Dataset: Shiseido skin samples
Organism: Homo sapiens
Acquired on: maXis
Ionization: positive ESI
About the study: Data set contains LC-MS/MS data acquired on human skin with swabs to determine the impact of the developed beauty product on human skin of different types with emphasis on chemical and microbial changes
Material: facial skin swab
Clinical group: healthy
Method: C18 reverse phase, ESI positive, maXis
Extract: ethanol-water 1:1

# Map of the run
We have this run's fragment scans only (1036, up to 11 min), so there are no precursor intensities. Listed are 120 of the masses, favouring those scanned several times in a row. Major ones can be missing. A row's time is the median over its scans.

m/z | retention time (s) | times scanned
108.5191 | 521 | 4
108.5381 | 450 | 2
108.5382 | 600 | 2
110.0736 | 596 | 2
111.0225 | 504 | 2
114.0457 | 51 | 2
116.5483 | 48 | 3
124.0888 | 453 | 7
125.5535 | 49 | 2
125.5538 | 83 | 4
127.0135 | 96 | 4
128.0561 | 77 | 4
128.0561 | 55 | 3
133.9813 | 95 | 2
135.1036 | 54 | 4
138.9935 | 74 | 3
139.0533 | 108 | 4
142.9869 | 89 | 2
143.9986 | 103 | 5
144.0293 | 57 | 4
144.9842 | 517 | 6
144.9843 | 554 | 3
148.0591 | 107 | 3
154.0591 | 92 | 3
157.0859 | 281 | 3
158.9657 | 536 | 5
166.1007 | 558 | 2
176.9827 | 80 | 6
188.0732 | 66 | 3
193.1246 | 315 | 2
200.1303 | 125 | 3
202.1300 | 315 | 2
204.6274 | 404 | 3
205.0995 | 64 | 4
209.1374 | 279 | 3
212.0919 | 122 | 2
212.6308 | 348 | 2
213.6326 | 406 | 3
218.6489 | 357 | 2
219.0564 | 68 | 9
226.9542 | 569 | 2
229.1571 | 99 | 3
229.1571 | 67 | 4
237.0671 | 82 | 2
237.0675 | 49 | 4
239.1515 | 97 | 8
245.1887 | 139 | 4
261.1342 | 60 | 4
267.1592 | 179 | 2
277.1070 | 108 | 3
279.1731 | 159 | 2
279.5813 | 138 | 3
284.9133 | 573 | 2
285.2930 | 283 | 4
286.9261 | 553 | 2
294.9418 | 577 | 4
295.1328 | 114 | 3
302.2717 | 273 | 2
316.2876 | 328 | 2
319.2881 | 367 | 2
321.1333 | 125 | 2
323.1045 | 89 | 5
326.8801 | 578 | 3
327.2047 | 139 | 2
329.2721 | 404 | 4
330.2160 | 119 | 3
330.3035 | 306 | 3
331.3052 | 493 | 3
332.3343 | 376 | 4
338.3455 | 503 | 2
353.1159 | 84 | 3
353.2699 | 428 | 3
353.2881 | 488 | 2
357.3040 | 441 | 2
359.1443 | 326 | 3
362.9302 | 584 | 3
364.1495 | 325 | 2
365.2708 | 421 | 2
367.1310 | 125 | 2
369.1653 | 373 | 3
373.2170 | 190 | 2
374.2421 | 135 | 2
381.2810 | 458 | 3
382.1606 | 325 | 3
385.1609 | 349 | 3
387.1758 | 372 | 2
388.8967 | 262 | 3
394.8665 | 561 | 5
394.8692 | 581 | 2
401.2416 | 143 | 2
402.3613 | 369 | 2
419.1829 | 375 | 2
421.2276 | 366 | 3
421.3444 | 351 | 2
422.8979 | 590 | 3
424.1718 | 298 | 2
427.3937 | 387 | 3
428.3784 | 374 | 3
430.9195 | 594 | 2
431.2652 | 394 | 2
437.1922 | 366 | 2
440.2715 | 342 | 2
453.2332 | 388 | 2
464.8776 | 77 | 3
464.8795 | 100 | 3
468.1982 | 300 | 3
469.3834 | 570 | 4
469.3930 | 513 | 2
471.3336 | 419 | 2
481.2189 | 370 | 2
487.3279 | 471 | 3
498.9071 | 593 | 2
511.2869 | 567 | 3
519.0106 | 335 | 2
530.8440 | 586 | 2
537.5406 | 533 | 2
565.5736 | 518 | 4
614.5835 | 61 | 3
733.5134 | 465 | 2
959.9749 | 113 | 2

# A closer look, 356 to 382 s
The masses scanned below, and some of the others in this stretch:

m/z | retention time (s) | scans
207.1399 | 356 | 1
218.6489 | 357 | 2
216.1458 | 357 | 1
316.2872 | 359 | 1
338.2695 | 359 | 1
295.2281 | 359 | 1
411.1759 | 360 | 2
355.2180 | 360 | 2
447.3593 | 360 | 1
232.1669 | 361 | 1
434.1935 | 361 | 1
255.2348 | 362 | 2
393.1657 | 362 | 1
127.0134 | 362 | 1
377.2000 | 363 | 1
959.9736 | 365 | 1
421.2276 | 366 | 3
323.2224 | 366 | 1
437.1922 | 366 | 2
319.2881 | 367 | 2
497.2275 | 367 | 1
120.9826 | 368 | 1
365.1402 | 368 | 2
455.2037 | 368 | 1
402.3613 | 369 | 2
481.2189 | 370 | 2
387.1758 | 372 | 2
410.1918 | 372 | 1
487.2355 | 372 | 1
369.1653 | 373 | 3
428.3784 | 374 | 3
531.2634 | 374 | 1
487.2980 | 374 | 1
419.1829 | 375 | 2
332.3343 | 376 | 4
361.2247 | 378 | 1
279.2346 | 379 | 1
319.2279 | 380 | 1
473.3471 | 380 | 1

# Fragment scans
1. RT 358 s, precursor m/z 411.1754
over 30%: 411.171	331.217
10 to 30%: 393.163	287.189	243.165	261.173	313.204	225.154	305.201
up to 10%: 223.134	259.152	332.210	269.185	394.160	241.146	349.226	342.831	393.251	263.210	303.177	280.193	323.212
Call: Neutral losses: H2O to 393.163, SO3 to 331.217. Formula: undetermined. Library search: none.

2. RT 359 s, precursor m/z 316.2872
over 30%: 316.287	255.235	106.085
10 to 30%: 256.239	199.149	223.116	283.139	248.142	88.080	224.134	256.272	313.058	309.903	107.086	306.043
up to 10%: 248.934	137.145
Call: Best ion formula, uncertain: C18H38NO3+. This scan alone may not settle the call.

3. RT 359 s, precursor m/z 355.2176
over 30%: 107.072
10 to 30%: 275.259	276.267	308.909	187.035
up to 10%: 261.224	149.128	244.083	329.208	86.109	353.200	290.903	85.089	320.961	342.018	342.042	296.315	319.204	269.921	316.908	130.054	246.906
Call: Tentatively 2-(2-dodecoxyethoxy)ethyl hydrogen sulfate, CCCCCCCCCCCCOCCOCCOS(=O)(=O)O or a related isomer (C16H34O6S, [M+H]+). Class: Organic sulfuric acids and derivatives. This scan alone may not settle the call.
Peaks: m/z 275.259 C16H35O3+ loss of SO3; m/z 107.072 C4H11O3+

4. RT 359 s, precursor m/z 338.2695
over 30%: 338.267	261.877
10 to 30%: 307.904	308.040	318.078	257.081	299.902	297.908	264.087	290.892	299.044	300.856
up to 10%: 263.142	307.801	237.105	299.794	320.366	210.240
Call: Best ion formula, uncertain: C20H36NO3+. This scan alone may not settle the call. Some main peaks are unassigned, so the spectrum may be mixed.

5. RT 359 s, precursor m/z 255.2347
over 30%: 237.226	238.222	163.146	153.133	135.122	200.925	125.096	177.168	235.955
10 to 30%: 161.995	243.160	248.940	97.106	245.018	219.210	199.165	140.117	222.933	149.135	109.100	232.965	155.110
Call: Best ion formula, uncertain: C16H31O2+. This scan alone may not settle the call. Some main peaks are unassigned, so the spectrum may be mixed.

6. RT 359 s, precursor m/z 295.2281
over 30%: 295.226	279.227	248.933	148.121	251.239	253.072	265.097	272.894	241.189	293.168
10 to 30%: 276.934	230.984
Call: The ion is C18H31O3+. This scan alone may not settle the call. Some main peaks are unassigned, so the spectrum may be mixed.

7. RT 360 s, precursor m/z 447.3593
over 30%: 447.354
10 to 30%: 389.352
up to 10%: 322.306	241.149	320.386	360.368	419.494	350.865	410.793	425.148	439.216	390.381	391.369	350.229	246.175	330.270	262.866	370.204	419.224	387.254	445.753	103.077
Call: The ion is C25H48N2NaO3+. Another ion of the same compound would help confirm this.

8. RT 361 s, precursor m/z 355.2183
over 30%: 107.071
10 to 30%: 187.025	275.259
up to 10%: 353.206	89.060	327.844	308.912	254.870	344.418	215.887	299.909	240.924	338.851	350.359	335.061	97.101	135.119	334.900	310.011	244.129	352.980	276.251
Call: Tentatively 2-(2-dodecoxyethoxy)ethyl hydrogen sulfate, CCCCCCCCCCCCOCCOCCOS(=O)(=O)O or a related isomer (C16H34O6S, [M+H]+). Class: Organic sulfuric acids and derivatives. This scan alone may not settle the call.
Peaks: m/z 275.259 C16H35O3+ loss of SO3; m/z 107.071 C4H11O3+; m/z 97.101 C7H13+; m/z 89.060 C4H9O2+

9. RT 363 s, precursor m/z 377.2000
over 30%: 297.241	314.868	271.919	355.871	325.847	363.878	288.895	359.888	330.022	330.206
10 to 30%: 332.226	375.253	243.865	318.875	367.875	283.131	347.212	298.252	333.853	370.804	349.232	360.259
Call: Appears at about the same time as scan 3, and the two masses fit one molecule, C16H34O6S, as [M+H]+ there and [M+Na]+ here. The ion is then C16H34NaO6S+.

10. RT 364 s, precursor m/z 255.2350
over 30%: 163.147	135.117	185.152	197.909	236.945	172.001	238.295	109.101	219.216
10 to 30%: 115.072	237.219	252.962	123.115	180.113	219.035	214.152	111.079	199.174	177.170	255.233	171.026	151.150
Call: Best ion formula, uncertain: C16H31O2+. This scan alone may not settle the call. Some main peaks are unassigned, so the spectrum may be mixed.

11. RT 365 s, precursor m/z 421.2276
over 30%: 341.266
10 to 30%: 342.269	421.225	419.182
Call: Tentatively Tri(butoxyethyl)phosphate, CCCCOCCOP(=O)(OCCOCCCC)OCCOCCCC or a related isomer (C18H39O7P, [M+Na]+). This scan alone may not settle the call.
Chance of each structure for C18H39O7P [M+Na]+: Tri(butoxyethyl)phosphate, CCCCOCCOP(=O)(OCCOCCCC)OCCOCCCC, p=0.45; none of these, p=0.55
Peaks: m/z 341.266 C18H38NaO4+ loss of HPO3

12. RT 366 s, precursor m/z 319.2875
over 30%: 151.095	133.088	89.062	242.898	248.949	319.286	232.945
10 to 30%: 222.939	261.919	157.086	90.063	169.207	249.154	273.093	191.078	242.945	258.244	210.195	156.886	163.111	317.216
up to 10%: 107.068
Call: The ion is C18H39O4+. This scan alone may not settle the call. Some main peaks are unassigned, so the spectrum may be mixed.

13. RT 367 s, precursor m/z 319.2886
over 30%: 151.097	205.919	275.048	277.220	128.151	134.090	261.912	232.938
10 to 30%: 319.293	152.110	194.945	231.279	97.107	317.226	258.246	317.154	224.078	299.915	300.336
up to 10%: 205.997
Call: Best ion formula, uncertain: C18H39O4+. This scan alone may not settle the call. Some main peaks are unassigned, so the spectrum may be mixed.

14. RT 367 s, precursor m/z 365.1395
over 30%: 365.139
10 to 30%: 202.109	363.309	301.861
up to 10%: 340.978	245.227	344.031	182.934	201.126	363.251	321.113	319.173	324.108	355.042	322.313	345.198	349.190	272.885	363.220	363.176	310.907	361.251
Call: The ion is C20H22NaO5+. Another ion of the same compound would help confirm this.

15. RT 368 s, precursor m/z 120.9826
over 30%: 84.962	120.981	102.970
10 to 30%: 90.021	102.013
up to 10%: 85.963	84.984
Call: Reads as inorganic or metal-containing ion. This scan alone may not settle the call.

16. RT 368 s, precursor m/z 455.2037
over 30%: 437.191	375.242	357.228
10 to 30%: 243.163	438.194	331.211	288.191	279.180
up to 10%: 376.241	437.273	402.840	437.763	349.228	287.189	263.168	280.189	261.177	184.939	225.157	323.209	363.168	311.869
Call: Neutral losses: H2O to 437.191, H3PO4 to 357.228. Formula: undetermined. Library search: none.

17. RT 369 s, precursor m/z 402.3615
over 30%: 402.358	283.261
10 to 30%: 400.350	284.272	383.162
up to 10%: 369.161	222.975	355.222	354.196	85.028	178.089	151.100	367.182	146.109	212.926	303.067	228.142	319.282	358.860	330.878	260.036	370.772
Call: Tentatively 2-hexadecanoyloxyethyl-bis(2-hydroxyethyl)-methylazanium, CCCCCCCCCCCCCCCC(=O)OCC[N+](C)(CCO)CCO or a related isomer (C23H48NO4, [M]+). This scan alone may not settle the call.
Peaks: m/z 402.358 C23H48NO4+ (precursor); m/z 319.282 C18H39O4+ loss of C5H9N; m/z 283.261 C18H35O2+; m/z 85.028 C4H5O2+

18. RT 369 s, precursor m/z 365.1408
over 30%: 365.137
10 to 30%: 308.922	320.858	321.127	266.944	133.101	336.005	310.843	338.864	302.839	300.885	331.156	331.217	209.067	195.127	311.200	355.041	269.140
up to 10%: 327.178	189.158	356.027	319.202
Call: The ion is C20H22NaO5+. Another ion of the same compound would help confirm this. Some main peaks are unassigned, so the spectrum may be mixed.

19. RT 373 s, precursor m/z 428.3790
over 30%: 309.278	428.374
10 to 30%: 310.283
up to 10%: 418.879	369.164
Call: The ion is C25H50NO4+. This scan alone may not settle the call.
Peaks: m/z 428.374 C25H50NO4+ (precursor); m/z 309.278 C20H37O2+

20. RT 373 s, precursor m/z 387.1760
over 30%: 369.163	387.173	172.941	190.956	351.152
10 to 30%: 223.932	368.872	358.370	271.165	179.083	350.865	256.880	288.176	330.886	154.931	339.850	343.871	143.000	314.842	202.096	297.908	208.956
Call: Neutral losses: H2O to 369.163, 2 H2O to 351.152. Formula: undetermined. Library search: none.

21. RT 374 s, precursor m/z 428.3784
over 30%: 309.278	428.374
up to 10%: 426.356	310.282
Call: The ion is C25H50NO4+. This scan alone may not settle the call.
Peaks: m/z 428.374 C25H50NO4+ (precursor); m/z 309.278 C20H37O2+

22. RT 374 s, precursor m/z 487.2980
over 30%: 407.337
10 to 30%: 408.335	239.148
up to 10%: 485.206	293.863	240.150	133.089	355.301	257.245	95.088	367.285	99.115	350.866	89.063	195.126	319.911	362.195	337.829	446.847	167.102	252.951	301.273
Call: Tentatively C12-alkyl-5-ethoxy-sulfate, CCCCCCCCCCCCOCCOCCOCCOCCOCCOS(=O)(=O)O or a related isomer (C22H46O9S, [M+H]+). Class: Organic sulfuric acids and derivatives. This scan alone may not settle the call.
Peaks: m/z 407.337 C22H47O6+ loss of SO3; m/z 301.273 C18H37O3+; m/z 257.245 C16H33O2+

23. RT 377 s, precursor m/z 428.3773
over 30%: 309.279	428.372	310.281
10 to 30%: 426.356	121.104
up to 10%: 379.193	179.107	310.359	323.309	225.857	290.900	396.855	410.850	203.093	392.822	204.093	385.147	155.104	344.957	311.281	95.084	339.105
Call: The ion is C25H50NO4+. This scan alone may not settle the call.
Peaks: m/z 428.372 C25H50NO4+ (precursor); m/z 309.279 C20H37O2+; m/z 179.107 C11H15O2+; m/z 95.084 C7H11+

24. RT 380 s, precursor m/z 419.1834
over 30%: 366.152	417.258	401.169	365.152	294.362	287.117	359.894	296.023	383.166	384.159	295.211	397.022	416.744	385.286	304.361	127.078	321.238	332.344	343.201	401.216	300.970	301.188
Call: Neutral losses: 2 H2O to 383.166, 3 H2O to 365.152. Formula: undetermined. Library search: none.

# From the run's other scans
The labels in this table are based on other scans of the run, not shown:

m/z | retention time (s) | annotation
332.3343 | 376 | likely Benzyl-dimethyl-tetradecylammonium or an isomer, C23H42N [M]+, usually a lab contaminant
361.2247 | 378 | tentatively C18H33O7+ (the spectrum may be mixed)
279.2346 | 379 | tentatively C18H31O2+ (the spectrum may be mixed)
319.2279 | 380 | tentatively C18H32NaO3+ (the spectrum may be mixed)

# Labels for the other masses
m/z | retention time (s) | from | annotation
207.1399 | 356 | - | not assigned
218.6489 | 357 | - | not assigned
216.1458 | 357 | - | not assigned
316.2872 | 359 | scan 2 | tentatively C18H38NO3+
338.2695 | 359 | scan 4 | tentatively C20H36NO3+ (the spectrum may be mixed)
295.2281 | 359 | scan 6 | probably C18H31O3+ (the spectrum may be mixed)
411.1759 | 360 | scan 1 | not assigned
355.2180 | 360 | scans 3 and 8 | tentatively 2-(2-dodecoxyethoxy)ethyl hydrogen sulfate or an isomer, C16H34O6S [M+H]+, usually a lab contaminant
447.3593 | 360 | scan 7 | probably C25H48N2NaO3+
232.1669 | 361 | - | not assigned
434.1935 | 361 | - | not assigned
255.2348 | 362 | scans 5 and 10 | tentatively C16H31O2+ (the spectrum may be mixed)
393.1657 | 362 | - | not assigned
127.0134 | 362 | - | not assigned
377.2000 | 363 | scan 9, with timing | probably [M+Na]+ of the molecule that gives 355.2180 (tentatively 2-(2-dodecoxyethoxy)ethyl hydrogen sulfate or an isomer), usually a lab contaminant
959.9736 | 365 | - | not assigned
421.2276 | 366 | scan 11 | tentatively Tri(butoxyethyl)phosphate or an isomer, C18H39O7P [M+Na]+, usually a lab contaminant
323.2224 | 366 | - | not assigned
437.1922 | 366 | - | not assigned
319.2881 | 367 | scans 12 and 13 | probably C18H39O4+ (the spectrum may be mixed)
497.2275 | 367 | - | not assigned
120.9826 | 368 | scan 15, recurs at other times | probably an inorganic or metal-containing ion (perhaps background, or a peak's tail)
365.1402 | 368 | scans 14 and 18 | probably C20H22NaO5+
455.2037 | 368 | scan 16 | not assigned
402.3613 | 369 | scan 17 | tentatively 2-hexadecanoyloxyethyl-bis(2-hydroxyethyl)-methylazanium or an isomer, C23H48NO4 [M]+, usually a lab contaminant
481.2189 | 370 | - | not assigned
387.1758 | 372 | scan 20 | not assigned
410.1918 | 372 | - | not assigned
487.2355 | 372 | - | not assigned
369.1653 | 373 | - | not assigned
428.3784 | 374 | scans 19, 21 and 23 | probably C25H50NO4+
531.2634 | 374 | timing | probably [M+2Na-H]+ of the molecule that gives 487.2980 (tentatively C12-alkyl-5-ethoxy-sulfate or an isomer), usually a lab contaminant
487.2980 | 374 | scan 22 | tentatively C12-alkyl-5-ethoxy-sulfate or an isomer, C22H46O9S [M+H]+, usually a lab contaminant
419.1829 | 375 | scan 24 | not assigned
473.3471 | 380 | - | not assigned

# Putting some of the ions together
- At 360 s, 2 masses probably come from one molecule, tentatively 2-(2-dodecoxyethoxy)ethyl hydrogen sulfate or an isomer (C16H34O6S), usually a lab contaminant: 355.2180 [M+H]+ and 377.2000 [M+Na]+.
- At 374 s, 2 masses probably come from one molecule, tentatively C12-alkyl-5-ethoxy-sulfate or an isomer (C22H46O9S), usually a lab contaminant: 487.2980 [M+H]+ and 531.2634 [M+2Na-H]+.